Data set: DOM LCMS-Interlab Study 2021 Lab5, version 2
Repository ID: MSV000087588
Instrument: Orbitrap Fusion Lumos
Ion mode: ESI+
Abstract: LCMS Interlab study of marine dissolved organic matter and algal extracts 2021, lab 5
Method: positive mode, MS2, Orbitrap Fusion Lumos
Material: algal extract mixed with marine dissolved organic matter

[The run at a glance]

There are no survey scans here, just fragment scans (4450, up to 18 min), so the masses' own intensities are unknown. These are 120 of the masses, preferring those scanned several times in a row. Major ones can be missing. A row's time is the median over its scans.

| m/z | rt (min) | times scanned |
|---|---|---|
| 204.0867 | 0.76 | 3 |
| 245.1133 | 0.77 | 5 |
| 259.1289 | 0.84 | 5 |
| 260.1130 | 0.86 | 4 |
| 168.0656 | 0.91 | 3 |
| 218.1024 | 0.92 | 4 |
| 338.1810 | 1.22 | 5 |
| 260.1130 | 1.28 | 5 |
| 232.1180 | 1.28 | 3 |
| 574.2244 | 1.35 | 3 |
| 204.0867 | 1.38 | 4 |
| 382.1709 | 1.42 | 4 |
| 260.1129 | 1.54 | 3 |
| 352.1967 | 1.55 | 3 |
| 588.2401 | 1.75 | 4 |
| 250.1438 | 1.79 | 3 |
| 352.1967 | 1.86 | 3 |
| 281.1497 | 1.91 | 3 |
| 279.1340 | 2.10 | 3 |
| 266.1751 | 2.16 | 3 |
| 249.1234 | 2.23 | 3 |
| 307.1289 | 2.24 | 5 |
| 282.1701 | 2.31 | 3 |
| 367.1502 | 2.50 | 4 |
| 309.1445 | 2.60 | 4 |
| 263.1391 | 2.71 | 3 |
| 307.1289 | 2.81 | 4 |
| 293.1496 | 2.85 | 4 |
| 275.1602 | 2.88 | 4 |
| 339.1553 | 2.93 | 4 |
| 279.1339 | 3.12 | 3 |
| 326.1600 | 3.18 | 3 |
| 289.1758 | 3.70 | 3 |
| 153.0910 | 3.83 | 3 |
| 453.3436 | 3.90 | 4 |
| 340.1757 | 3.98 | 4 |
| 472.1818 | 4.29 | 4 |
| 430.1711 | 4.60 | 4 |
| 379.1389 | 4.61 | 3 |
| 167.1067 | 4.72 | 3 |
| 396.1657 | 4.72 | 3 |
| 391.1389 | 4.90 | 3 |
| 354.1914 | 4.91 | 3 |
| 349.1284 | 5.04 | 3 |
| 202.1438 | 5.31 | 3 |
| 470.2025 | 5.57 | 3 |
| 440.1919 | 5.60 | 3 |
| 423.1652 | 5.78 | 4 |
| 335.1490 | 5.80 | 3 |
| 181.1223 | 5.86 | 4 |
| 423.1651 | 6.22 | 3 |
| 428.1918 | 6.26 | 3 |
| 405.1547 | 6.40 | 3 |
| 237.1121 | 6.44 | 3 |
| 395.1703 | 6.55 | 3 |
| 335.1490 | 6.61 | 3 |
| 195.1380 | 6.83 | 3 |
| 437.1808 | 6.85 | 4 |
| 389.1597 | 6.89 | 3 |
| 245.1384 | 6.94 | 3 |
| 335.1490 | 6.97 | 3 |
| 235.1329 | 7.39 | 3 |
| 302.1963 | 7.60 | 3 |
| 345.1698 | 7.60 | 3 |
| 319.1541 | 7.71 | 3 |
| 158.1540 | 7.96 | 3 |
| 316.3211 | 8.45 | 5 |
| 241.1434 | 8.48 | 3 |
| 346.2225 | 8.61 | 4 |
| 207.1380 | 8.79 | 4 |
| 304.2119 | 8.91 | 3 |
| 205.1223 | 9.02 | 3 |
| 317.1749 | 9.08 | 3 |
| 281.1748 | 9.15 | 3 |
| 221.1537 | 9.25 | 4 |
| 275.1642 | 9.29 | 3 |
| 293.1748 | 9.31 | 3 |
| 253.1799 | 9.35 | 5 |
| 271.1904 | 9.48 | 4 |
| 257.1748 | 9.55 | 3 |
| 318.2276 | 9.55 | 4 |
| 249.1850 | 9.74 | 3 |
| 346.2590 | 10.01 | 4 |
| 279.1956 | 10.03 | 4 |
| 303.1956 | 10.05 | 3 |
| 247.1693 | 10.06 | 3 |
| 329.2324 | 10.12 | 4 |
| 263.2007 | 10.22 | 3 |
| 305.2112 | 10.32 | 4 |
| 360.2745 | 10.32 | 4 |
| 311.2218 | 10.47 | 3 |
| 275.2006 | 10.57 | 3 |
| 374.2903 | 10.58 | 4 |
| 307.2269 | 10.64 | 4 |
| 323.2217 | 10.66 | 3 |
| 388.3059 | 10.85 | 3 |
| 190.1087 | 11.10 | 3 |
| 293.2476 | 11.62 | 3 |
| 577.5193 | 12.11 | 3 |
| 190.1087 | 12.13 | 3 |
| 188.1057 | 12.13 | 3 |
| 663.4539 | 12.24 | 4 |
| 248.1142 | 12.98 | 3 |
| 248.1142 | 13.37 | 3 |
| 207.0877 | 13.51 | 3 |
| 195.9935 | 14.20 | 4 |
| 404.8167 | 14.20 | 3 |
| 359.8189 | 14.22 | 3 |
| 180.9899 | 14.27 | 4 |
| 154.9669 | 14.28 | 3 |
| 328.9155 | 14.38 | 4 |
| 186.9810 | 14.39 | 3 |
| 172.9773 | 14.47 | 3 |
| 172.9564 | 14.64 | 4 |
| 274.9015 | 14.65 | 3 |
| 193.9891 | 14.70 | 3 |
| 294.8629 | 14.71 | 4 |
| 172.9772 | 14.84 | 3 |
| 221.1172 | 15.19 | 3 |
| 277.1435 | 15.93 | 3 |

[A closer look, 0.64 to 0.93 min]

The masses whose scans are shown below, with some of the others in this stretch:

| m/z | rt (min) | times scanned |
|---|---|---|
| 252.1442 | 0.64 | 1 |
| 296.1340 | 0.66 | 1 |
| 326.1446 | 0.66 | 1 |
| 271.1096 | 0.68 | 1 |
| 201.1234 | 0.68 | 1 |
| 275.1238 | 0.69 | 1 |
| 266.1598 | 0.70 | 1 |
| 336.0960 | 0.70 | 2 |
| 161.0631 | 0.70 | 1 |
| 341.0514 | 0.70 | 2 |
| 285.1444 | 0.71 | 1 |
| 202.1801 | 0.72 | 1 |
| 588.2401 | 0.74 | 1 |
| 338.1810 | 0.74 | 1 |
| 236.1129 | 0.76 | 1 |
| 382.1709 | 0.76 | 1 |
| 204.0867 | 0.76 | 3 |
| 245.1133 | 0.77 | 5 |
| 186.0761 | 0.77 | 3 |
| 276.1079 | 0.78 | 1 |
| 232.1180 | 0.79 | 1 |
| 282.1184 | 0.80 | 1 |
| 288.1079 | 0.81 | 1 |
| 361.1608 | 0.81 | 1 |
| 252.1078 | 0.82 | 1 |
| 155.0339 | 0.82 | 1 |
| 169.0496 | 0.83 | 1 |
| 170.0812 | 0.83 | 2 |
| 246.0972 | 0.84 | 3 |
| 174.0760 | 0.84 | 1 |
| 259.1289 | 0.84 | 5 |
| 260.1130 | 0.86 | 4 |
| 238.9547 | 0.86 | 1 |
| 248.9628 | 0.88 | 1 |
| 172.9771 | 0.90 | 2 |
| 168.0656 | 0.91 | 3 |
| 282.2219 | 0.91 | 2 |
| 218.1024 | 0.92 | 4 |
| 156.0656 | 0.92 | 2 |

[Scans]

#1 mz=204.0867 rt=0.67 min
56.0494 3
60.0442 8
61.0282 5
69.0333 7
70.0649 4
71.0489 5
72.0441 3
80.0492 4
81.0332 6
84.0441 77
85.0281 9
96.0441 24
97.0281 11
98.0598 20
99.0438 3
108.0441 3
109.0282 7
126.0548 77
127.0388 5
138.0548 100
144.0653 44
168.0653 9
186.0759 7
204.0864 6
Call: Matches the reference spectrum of N-acetylglucosamine. Formula C8H15NO6, ion [M+H-H2O]+, structure CC(=O)NC1C(O)OC(CO)C(O)C1O. Ambiguous: N-Acetyl-D-Mannosamine (CC(=O)NC(C=O)C(O)C(O)C(O)CO) fits too. Compound class: Organic oxygen compounds > Organooxygen compounds.
Peak assignments: m/z 56.0494 C3H6N+; m/z 60.0442 C2H6NO+; m/z 61.0282 C2H5O2+; m/z 69.0333 C4H5O+; m/z 70.0649 C4H8N+; m/z 71.0489 C4H7O+; m/z 72.0441 C3H6NO+; m/z 80.0492 C5H6N+; m/z 81.0332 C5H5O+; m/z 84.0441 C4H6NO+; m/z 85.0281 C4H5O2+; m/z 96.0441 C5H6NO+; m/z 97.0281 C5H5O2+; m/z 98.0598 C5H8NO+; m/z 99.0438 C5H7O2+; m/z 108.0441 C6H6NO+; m/z 109.0282 C6H5O2+; m/z 126.0548 C6H8NO2+ (loss of C2H6O3); m/z 127.0388 C6H7O3+ (loss of C2H7NO2); m/z 138.0548 C7H8NO2+; m/z 144.0653 C6H10NO3+ (loss of C2H4O2); m/z 168.0653 C8H10NO3+ (loss of 2 H2O); m/z 186.0759 C8H12NO4+ (loss of H2O); m/z 204.0864 precursor

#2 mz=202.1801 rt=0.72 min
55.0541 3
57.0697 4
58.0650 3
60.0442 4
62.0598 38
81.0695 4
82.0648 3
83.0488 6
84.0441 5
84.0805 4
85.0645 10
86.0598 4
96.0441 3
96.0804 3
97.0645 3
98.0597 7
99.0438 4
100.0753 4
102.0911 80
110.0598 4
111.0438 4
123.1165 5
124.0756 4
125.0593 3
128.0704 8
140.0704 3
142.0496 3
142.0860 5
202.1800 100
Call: [M+H]+ of C11H23NO2. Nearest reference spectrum 4-Hydroxy-1-(2-hydroxyethyl)-2,2,6,6-tetramethylpiperidine, C(CO)N1C(C)(C)CC(O)CC1(C)C; the fit is partial, so an isomer is as likely.
Peak assignments: m/z 55.0541 C4H7+; m/z 57.0697 C4H9+; m/z 58.0650 C3H8N+; m/z 60.0442 C2H6NO+; m/z 62.0598 C2H8NO+; m/z 81.0695 C6H9+; m/z 84.0805 C5H10N+; m/z 85.0645 C5H9O+; m/z 102.0911 C5H12NO+; m/z 123.1165 C9H15+; m/z 202.1800 precursor

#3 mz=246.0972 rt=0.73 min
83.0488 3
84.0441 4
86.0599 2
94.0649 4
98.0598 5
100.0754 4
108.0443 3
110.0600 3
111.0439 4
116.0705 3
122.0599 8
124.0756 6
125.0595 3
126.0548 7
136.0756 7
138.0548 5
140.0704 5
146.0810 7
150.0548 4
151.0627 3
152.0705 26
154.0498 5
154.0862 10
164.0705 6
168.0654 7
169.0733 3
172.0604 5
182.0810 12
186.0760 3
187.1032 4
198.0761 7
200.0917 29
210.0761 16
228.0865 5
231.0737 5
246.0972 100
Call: [M+H]+ of C10H15NO6; best candidate, uncertain: Mycosporine glycine, COC1=C(NCC(=O)O)CC(O)(CO)CC1=O. Class: Carboxylic acids and derivatives.
Chance of each structure for C10H15NO6 [M+H]+: Mycosporine glycine, COC1=C(NCC(=O)O)CC(O)(CO)CC1=O: 0.52; something else: 0.48
Peak assignments: m/z 83.0488 C5H7O+; m/z 84.0441 C4H6NO+; m/z 86.0599 C4H8NO+; m/z 94.0649 C6H8N+; m/z 98.0598 C5H8NO+; m/z 100.0754 C5H10NO+; m/z 108.0443 C6H6NO+; m/z 110.0600 C6H8NO+; m/z 111.0439 C6H7O2+; m/z 116.0705 C5H10NO2+; m/z 122.0599 C7H8NO+; m/z 124.0756 C7H10NO+; m/z 125.0595 C7H9O2+; m/z 126.0548 C6H8NO2+; m/z 136.0756 C8H10NO+; m/z 138.0548 C7H8NO2+; m/z 140.0704 C7H10NO2+; m/z 146.0810 C6H12NO3+; m/z 150.0548 C8H8NO2+; m/z 152.0705 C8H10NO2+ (loss of C2H6O4); m/z 154.0498 C7H8NO3+ (loss of C3H8O3); m/z 154.0862 C8H12NO2+ (loss of C2H4O4); m/z 164.0705 C9H10NO2+; m/z 168.0654 C8H10NO3+ (loss of C2H6O3); m/z 169.0733 C8H11NO3+•; m/z 172.0604 C7H10NO4+ (loss of C3H6O2); m/z 182.0810 C9H12NO3+ (loss of CH2O2 + H2O); m/z 186.0760 C8H12NO4+ (loss of C2H4O2); m/z 198.0761 C9H12NO4+ (loss of CH4O2); m/z 200.0917 C9H14NO4+ (loss of CH2O2); m/z 210.0761 C10H12NO4+ (loss of 2 H2O); m/z 228.0865 C10H14NO5+ (loss of H2O); m/z 231.0737 C9H13NO6+•; m/z 246.0972 precursor

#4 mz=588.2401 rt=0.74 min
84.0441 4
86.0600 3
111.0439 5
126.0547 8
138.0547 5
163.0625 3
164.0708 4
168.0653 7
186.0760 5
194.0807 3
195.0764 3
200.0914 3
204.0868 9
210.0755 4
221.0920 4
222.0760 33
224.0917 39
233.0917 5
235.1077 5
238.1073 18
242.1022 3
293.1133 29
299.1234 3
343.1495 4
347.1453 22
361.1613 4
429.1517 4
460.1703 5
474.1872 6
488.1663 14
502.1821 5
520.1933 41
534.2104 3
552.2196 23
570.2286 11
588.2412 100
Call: Neutral losses: H2O to 570.2286. Fragments with one fitting formula: 168.0653 C8H10NO3+, 138.0547 C7H8NO2+, 126.0547 C6H8NO2+, 111.0439 C6H7O2+, 86.0600 C4H8NO+, 84.0441 C4H6NO+. Formula candidates: C26H42N3O8S2+ 0.09.

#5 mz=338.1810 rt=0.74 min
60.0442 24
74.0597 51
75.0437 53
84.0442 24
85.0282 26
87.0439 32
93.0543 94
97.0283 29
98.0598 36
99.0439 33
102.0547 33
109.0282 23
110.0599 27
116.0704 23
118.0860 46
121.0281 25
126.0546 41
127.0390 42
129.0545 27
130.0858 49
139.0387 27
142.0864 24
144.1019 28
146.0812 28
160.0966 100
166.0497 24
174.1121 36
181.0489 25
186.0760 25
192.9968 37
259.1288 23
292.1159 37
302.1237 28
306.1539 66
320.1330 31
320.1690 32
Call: Ion formula C14H28NO8+; adduct and structure open.
Peak assignments: m/z 60.0442 C2H6NO+; m/z 74.0597 C3H8NO+; m/z 75.0437 C3H7O2+; m/z 84.0442 C4H6NO+; m/z 85.0282 C4H5O2+; m/z 87.0439 C4H7O2+; m/z 93.0543 C3H9O3+; m/z 97.0283 C5H5O2+; m/z 98.0598 C5H8NO+; m/z 99.0439 C5H7O2+; m/z 102.0547 C4H8NO2+; m/z 109.0282 C6H5O2+; m/z 110.0599 C6H8NO+; m/z 116.0704 C5H10NO2+; m/z 118.0860 C5H12NO2+; m/z 121.0281 C7H5O2+; m/z 126.0546 C6H8NO2+; m/z 127.0390 C6H7O3+; m/z 129.0545 C6H9O3+; m/z 130.0858 C6H12NO2+; m/z 139.0387 C7H7O3+; m/z 142.0864 C7H12NO2+; m/z 144.1019 C7H14NO2+; m/z 146.0812 C6H12NO3+; m/z 160.0966 C7H14NO3+; m/z 166.0497 C8H8NO3+; m/z 174.1121 C8H16NO3+; m/z 181.0489 C9H9O4+; m/z 306.1539 C13H24NO7+ (loss of CH4O); m/z 320.1690 C14H26NO7+ (loss of H2O)

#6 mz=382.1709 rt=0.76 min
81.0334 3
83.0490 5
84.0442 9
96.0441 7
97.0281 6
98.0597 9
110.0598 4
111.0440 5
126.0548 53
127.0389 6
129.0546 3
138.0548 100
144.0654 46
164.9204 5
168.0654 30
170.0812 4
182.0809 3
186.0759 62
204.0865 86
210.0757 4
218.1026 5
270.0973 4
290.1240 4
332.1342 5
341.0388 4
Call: C15H28NO10+; most likely C15H27NO10 as [M+H]+. No structure assigned. Class: Organooxygen compounds.
Peak assignments: m/z 83.0490 C5H7O+; m/z 84.0442 C4H6NO+; m/z 96.0441 C5H6NO+; m/z 97.0281 C5H5O2+; m/z 98.0597 C5H8NO+; m/z 111.0440 C6H7O2+; m/z 126.0548 C6H8NO2+; m/z 127.0389 C6H7O3+; m/z 138.0548 C7H8NO2+; m/z 144.0654 C6H10NO3+; m/z 168.0654 C8H10NO3+; m/z 170.0812 C8H12NO3+; m/z 186.0759 C8H12NO4+; m/z 204.0865 C8H14NO5+; m/z 218.1026 C9H16NO5+; m/z 270.0973 C12H16NO6+; m/z 332.1342 C14H22NO8+

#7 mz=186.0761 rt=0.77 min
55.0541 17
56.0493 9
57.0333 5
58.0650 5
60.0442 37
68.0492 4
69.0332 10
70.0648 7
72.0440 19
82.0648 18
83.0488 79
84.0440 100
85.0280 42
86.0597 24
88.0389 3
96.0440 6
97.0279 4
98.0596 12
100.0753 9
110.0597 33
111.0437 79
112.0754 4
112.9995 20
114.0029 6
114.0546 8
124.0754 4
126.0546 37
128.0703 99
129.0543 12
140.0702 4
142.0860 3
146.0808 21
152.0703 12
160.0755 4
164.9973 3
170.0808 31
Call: Ion formula C8H12NO4+; adduct and structure open. Possibly formed in the source.
Peak assignments: m/z 55.0541 C4H7+; m/z 56.0493 C3H6N+; m/z 57.0333 C3H5O+; m/z 58.0650 C3H8N+; m/z 60.0442 C2H6NO+; m/z 68.0492 C4H6N+; m/z 69.0332 C4H5O+; m/z 70.0648 C4H8N+; m/z 72.0440 C3H6NO+; m/z 82.0648 C5H8N+; m/z 83.0488 C5H7O+; m/z 84.0440 C4H6NO+; m/z 85.0280 C4H5O2+; m/z 86.0597 C4H8NO+; m/z 96.0440 C5H6NO+ (loss of C3H6O3); m/z 98.0596 C5H8NO+ (loss of C3H4O3); m/z 100.0753 C5H10NO+ (loss of C3H2O3); m/z 110.0597 C6H8NO+ (loss of C2H4O3); m/z 111.0437 C6H7O2+ (loss of C2H5NO2); m/z 114.0546 C5H8NO2+ (loss of C3H4O2); m/z 126.0546 C6H8NO2+ (loss of C2H4O2); m/z 128.0703 C6H10NO2+ (loss of C2H2O2); m/z 129.0543 C6H9O3+ (loss of C2H3NO)

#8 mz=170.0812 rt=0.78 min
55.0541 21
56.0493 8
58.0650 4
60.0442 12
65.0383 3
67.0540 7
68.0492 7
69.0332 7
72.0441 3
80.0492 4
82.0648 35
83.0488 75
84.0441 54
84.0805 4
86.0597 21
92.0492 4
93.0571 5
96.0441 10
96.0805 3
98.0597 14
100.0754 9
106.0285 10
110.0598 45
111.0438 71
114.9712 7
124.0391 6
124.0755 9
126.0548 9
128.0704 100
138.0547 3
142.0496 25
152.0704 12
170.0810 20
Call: Ion formula C8H12NO3+; adduct and structure open.
Peak assignments: m/z 55.0541 C4H7+; m/z 56.0493 C3H6N+; m/z 58.0650 C3H8N+; m/z 60.0442 C2H6NO+; m/z 67.0540 C5H7+; m/z 68.0492 C4H6N+; m/z 69.0332 C4H5O+; m/z 82.0648 C5H8N+ (loss of C3H4O3); m/z 83.0488 C5H7O+ (loss of C3H5NO2); m/z 84.0441 C4H6NO+ (loss of C4H6O2); m/z 84.0805 C5H10N+ (loss of C3H2O3); m/z 86.0597 C4H8NO+ (loss of C4H4O2); m/z 92.0492 C6H6N+ (loss of C2H6O3); m/z 96.0441 C5H6NO+ (loss of C3H6O2); m/z 98.0597 C5H8NO+ (loss of C3H4O2); m/z 100.0754 C5H10NO+ (loss of C3H2O2); m/z 106.0285 C6H4NO+; m/z 110.0598 C6H8NO+ (loss of C2H4O2); m/z 111.0438 C6H7O2+ (loss of C2H5NO); m/z 124.0391 C6H6NO2+ (loss of C2H6O); m/z 124.0755 C7H10NO+ (loss of CH2O2); m/z 126.0548 C6H8NO2+ (loss of C2H4O); m/z 128.0704 C6H10NO2+ (loss of C2H2O); m/z 142.0496 C6H8NO3+ (loss of C2H4); m/z 152.0704 C8H10NO2+ (loss of H2O); m/z 170.0810 precursor

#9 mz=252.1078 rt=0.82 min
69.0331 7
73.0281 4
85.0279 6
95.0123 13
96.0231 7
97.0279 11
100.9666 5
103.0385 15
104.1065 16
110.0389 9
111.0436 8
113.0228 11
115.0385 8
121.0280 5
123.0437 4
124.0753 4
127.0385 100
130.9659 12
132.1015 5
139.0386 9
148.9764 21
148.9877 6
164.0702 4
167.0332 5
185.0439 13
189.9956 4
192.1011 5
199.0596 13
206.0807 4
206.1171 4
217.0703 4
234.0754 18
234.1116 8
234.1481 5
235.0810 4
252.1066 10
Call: C9H18NO7+; most likely C9H14O7 as [M+NH4]+. No structure assigned.
Peak assignments: m/z 69.0331 C4H5O+; m/z 85.0279 C4H5O2+; m/z 95.0123 C5H3O2+; m/z 97.0279 C5H5O2+; m/z 103.0385 C4H7O3+; m/z 111.0436 C6H7O2+; m/z 113.0228 C5H5O3+; m/z 115.0385 C5H7O3+; m/z 121.0280 C7H5O2+; m/z 123.0437 C7H7O2+; m/z 127.0385 C6H7O3+; m/z 139.0386 C7H7O3+; m/z 167.0332 C8H7O4+; m/z 185.0439 C8H9O5+; m/z 199.0596 C9H11O5+ (loss of 2 H2O + NH3); m/z 217.0703 C9H13O6+ (loss of H2O + NH3); m/z 252.1066 precursor

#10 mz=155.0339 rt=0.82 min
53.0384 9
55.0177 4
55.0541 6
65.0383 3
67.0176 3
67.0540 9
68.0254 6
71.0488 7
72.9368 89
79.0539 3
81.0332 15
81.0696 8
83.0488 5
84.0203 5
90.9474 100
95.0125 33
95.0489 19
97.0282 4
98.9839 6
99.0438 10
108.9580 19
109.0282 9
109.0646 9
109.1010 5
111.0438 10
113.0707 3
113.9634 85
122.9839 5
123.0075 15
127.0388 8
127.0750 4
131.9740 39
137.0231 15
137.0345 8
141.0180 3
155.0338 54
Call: C7H7O4+; most likely C7H6O4 as [M+H]+. No structure assigned. Some main peaks are unassigned, so the spectrum may be mixed.

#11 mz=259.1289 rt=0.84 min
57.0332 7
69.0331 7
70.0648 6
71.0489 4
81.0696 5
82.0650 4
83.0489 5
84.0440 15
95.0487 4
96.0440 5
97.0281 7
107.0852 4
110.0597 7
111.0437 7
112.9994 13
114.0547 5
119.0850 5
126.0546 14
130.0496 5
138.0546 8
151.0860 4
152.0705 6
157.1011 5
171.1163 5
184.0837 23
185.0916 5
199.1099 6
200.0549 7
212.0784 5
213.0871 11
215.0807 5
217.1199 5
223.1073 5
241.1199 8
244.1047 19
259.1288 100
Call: C11H19N2O5+; most likely C11H18N2O5 as [M+H]+. No structure assigned. Class: Carboxylic acids and derivatives.
Peak assignments: m/z 57.0332 C3H5O+; m/z 69.0331 C4H5O+; m/z 70.0648 C4H8N+; m/z 71.0489 C4H7O+; m/z 81.0696 C6H9+; m/z 82.0650 C5H8N+; m/z 83.0489 C5H7O+; m/z 84.0440 C4H6NO+; m/z 95.0487 C6H7O+; m/z 96.0440 C5H6NO+; m/z 97.0281 C5H5O2+; m/z 107.0852 C8H11+; m/z 110.0597 C6H8NO+; m/z 111.0437 C6H7O2+; m/z 114.0547 C5H8NO2+; m/z 119.0850 C9H11+; m/z 126.0546 C6H8NO2+; m/z 130.0496 C5H8NO3+; m/z 138.0546 C7H8NO2+; m/z 151.0860 C8H11N2O+; m/z 152.0705 C8H10NO2+; m/z 184.0837 C8H12N2O3+•; m/z 185.0916 C8H13N2O3+ (loss of C3H6O2); m/z 200.0549 C8H10NO5+ (loss of C3H9N); m/z 212.0784 C9H12N2O4+•; m/z 213.0871 C9H13N2O4+ (loss of C2H6O); m/z 223.1073 C11H15N2O3+ (loss of 2 H2O); m/z 244.1047 C10H16N2O5+•; m/z 259.1288 precursor

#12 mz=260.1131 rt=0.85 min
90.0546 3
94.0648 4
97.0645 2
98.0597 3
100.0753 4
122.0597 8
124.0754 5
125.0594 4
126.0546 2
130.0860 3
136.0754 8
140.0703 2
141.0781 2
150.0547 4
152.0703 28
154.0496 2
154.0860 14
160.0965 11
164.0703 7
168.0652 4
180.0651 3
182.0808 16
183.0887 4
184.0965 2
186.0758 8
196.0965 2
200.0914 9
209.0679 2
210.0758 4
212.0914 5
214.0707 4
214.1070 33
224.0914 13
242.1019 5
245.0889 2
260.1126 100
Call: C11H18NO6+; most likely C11H17NO6 as [M+H]+. No structure assigned. Class: Carboxylic acids and derivatives.
Peak assignments: m/z 90.0546 C3H8NO2+; m/z 94.0648 C6H8N+; m/z 97.0645 C6H9O+; m/z 98.0597 C5H8NO+; m/z 100.0753 C5H10NO+; m/z 122.0597 C7H8NO+; m/z 124.0754 C7H10NO+; m/z 125.0594 C7H9O2+; m/z 126.0546 C6H8NO2+; m/z 130.0860 C6H12NO2+; m/z 136.0754 C8H10NO+; m/z 140.0703 C7H10NO2+; m/z 150.0547 C8H8NO2+; m/z 152.0703 C8H10NO2+; m/z 154.0496 C7H8NO3+; m/z 154.0860 C8H12NO2+; m/z 160.0965 C7H14NO3+; m/z 164.0703 C9H10NO2+; m/z 168.0652 C8H10NO3+ (loss of C3H8O3); m/z 180.0651 C9H10NO3+; m/z 182.0808 C9H12NO3+ (loss of C2H6O3); m/z 183.0887 C9H13NO3+•; m/z 184.0965 C9H14NO3+ (loss of C2H4O3); m/z 186.0758 C8H12NO4+ (loss of C3H6O2); m/z 196.0965 C10H14NO3+ (loss of CH2O2 + H2O); m/z 200.0914 C9H14NO4+ (loss of C2H4O2); m/z 210.0758 C10H12NO4+; m/z 212.0914 C10H14NO4+ (loss of CH4O2); m/z 214.0707 C9H12NO5+ (loss of C2H6O); m/z 214.1070 C10H16NO4+ (loss of CH2O2); m/z 224.0914 C11H14NO4+ (loss of 2 H2O); m/z 242.1019 C11H16NO5+ (loss of H2O); m/z 260.1126 precursor

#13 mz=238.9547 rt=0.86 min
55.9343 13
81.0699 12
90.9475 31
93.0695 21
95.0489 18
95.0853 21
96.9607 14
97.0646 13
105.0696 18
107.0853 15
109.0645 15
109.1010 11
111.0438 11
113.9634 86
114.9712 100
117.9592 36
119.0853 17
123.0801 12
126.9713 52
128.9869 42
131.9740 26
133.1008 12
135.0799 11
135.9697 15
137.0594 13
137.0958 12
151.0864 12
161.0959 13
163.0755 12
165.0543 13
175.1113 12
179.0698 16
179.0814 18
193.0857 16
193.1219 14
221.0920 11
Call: Unknown.

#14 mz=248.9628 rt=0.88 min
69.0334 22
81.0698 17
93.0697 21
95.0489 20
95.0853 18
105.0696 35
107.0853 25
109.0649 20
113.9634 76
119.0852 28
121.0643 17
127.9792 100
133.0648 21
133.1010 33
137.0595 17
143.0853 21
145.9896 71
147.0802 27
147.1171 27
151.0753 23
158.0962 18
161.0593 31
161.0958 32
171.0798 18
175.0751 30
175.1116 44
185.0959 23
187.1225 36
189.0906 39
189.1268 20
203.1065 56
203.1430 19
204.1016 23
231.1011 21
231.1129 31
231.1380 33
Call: No annotation.

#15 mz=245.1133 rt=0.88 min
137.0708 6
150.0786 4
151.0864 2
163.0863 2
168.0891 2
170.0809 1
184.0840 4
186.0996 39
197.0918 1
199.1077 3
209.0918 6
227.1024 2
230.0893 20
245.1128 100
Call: [M+H]+ of C10H16N2O5, probably Palythine, COC1=C(NCC(=O)O)CC(O)(CO)CC1=N. Class: Carboxylic acids and derivatives.
Chance of each structure for C10H16N2O5 [M+H]+: Palythine, COC1=C(NCC(=O)O)CC(O)(CO)CC1=N: 0.79; something else: 0.21
Peak assignments: m/z 137.0708 C7H9N2O+; m/z 151.0864 C8H11N2O+ (loss of C2H6O4); m/z 163.0863 C9H11N2O+; m/z 184.0840 C8H12N2O3+•; m/z 199.1077 C9H15N2O3+ (loss of CH2O2); m/z 209.0918 C10H13N2O3+ (loss of 2 H2O); m/z 227.1024 C10H15N2O4+ (loss of H2O); m/z 230.0893 C9H14N2O5+•; m/z 245.1128 precursor

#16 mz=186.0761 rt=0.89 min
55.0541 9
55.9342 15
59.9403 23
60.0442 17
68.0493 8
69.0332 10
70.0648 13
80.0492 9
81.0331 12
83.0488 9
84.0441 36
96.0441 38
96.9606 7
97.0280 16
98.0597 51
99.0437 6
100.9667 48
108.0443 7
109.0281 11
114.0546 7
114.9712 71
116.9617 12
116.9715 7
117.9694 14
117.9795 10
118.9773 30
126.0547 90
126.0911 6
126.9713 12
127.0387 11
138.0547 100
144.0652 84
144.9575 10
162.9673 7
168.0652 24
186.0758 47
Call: Ion formula C8H12NO4+; adduct and structure open.
Peak assignments: m/z 55.0541 C4H7+; m/z 60.0442 C2H6NO+; m/z 68.0493 C4H6N+; m/z 69.0332 C4H5O+; m/z 70.0648 C4H8N+; m/z 80.0492 C5H6N+; m/z 81.0331 C5H5O+; m/z 83.0488 C5H7O+; m/z 84.0441 C4H6NO+; m/z 96.0441 C5H6NO+ (loss of C3H6O3); m/z 97.0280 C5H5O2+ (loss of C3H7NO2); m/z 98.0597 C5H8NO+ (loss of C3H4O3); m/z 99.0437 C5H7O2+ (loss of C3H5NO2); m/z 108.0443 C6H6NO+ (loss of C2H6O3); m/z 109.0281 C6H5O2+ (loss of C2H7NO2); m/z 114.0546 C5H8NO2+ (loss of C3H4O2); m/z 126.0547 C6H8NO2+ (loss of C2H4O2); m/z 127.0387 C6H7O3+ (loss of C2H5NO); m/z 138.0547 C7H8NO2+ (loss of CH4O2); m/z 144.0652 C6H10NO3+ (loss of C2H2O); m/z 168.0652 C8H10NO3+ (loss of H2O); m/z 186.0758 precursor

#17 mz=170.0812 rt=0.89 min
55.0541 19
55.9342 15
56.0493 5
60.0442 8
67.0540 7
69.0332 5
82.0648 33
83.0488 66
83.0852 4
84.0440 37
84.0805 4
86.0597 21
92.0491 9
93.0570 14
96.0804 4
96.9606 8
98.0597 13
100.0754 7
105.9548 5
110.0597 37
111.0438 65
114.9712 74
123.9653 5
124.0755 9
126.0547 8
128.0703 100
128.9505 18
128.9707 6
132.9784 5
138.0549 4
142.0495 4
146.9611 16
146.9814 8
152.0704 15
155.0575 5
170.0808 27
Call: Ion formula C8H12NO3+; adduct and structure open.
Peak assignments: m/z 55.0541 C4H7+; m/z 56.0493 C3H6N+; m/z 60.0442 C2H6NO+; m/z 67.0540 C5H7+; m/z 69.0332 C4H5O+; m/z 82.0648 C5H8N+ (loss of C3H4O3); m/z 83.0488 C5H7O+ (loss of C3H5NO2); m/z 83.0852 C6H11+ (loss of C2HNO3); m/z 84.0440 C4H6NO+ (loss of C4H6O2); m/z 84.0805 C5H10N+ (loss of C3H2O3); m/z 86.0597 C4H8NO+ (loss of C4H4O2); m/z 92.0491 C6H6N+ (loss of C2H6O3); m/z 93.0570 C6H7N+•; m/z 96.0804 C6H10N+ (loss of C2H2O3); m/z 98.0597 C5H8NO+ (loss of C3H4O2); m/z 100.0754 C5H10NO+ (loss of C3H2O2); m/z 110.0597 C6H8NO+ (loss of C2H4O2); m/z 111.0438 C6H7O2+ (loss of C2H5NO); m/z 124.0755 C7H10NO+ (loss of CH2O2); m/z 126.0547 C6H8NO2+ (loss of C2H4O); m/z 128.0703 C6H10NO2+ (loss of C2H2O); m/z 138.0549 C7H8NO2+ (loss of CH4O); m/z 142.0495 C6H8NO3+ (loss of C2H4); m/z 152.0704 C8H10NO2+ (loss of H2O); m/z 170.0808 precursor

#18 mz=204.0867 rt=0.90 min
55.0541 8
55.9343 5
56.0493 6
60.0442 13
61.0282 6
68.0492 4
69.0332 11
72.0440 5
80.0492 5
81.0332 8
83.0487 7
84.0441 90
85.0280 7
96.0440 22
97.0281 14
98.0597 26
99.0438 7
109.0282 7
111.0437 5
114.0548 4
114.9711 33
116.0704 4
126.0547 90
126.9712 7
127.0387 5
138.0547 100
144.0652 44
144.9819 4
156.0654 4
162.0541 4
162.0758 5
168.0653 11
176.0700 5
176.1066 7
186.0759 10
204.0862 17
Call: Putatively N-acetylglucosamine (C8H15NO6, [M+H-H2O]+): CC(=O)NC1C(O)OC(CO)C(O)C1O The spectrum does not separate it from N-Acetyl-D-Mannosamine (CC(=O)NC(C=O)C(O)C(O)C(O)CO). (Organic oxygen compounds / Organooxygen compounds).
Peak assignments: m/z 56.0493 C3H6N+; m/z 60.0442 C2H6NO+; m/z 61.0282 C2H5O2+; m/z 68.0492 C4H6N+; m/z 69.0332 C4H5O+; m/z 72.0440 C3H6NO+; m/z 80.0492 C5H6N+; m/z 81.0332 C5H5O+; m/z 83.0487 C5H7O+; m/z 84.0441 C4H6NO+; m/z 85.0280 C4H5O2+; m/z 96.0440 C5H6NO+; m/z 97.0281 C5H5O2+; m/z 98.0597 C5H8NO+; m/z 99.0438 C5H7O2+; m/z 109.0282 C6H5O2+; m/z 114.0548 C5H8NO2+ (loss of C3H6O3); m/z 126.0547 C6H8NO2+ (loss of C2H6O3); m/z 127.0387 C6H7O3+ (loss of C2H7NO2); m/z 138.0547 C7H8NO2+; m/z 144.0652 C6H10NO3+ (loss of C2H4O2); m/z 162.0758 C6H12NO4+ (loss of C2H2O); m/z 168.0653 C8H10NO3+ (loss of 2 H2O); m/z 186.0759 C8H12NO4+ (loss of H2O); m/z 204.0862 precursor

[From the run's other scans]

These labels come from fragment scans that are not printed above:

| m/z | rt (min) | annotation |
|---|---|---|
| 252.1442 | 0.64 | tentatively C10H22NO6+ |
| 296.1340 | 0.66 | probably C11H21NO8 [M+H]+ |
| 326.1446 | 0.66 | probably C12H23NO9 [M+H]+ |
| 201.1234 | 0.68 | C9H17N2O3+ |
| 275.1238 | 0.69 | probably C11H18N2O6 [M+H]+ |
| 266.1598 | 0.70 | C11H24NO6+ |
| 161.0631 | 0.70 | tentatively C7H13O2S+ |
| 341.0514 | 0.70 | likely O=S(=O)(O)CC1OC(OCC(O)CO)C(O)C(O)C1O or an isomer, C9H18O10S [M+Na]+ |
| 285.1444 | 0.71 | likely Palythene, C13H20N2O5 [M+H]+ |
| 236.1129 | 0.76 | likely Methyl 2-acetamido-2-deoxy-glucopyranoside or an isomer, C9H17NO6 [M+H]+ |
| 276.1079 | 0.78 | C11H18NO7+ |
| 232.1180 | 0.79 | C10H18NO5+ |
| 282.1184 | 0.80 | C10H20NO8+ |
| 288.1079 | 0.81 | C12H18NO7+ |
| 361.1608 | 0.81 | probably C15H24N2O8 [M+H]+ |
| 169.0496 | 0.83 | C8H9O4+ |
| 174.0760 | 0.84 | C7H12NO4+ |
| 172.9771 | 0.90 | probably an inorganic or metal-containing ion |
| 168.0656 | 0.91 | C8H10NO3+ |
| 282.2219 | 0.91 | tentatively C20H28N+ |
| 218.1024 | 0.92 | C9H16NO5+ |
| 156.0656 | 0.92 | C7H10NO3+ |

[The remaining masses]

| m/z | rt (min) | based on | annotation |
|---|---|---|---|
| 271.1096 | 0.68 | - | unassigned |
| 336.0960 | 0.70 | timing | probably [M+NH4]+ of the molecule that gives 341.0514 (likely O=S(=O)(O)CC1OC(OCC(O)CO)C(O)C(O)C1O or an isomer) |
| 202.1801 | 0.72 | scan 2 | tentatively 4-Hydroxy-1-(2-hydroxyethyl)-2,2,6,6-tetramethylpiperidine or an isomer, C11H23NO2 [M+H]+, usually a lab contaminant |
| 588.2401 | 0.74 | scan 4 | unassigned |
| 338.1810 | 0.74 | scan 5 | C14H28NO8+ |
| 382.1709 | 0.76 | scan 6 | probably C15H27NO10 [M+H]+ |
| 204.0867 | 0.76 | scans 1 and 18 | putatively N-acetylglucosamine or an isomer, C8H15NO6 [M+H-H2O]+ |
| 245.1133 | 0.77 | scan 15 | likely Palythine, C10H16N2O5 [M+H]+ |
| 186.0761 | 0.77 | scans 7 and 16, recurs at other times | C8H12NO4+ (perhaps background, or a peak's tail) |
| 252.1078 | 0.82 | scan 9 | probably C9H14O7 [M+NH4]+ |
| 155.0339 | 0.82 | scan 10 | probably C7H6O4 [M+H]+ (the spectrum may be mixed) |
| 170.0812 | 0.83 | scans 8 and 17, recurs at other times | C8H12NO3+ (perhaps background, or a peak's tail) |
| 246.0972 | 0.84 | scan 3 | tentatively Mycosporine glycine, C10H15NO6 [M+H]+ |
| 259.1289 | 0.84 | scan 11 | probably C11H18N2O5 [M+H]+ |
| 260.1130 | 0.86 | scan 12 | probably C11H17NO6 [M+H]+ |
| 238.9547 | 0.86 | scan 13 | unassigned |
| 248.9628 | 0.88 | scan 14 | unassigned |

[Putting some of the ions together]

- At 0.70 min, 2 masses probably come from one molecule, likely O=S(=O)(O)CC1OC(OCC(O)CO)C(O)C(O)C1O or an isomer (C9H18O10S): 341.0514 [M+Na]+ and 336.0960 [M+NH4]+.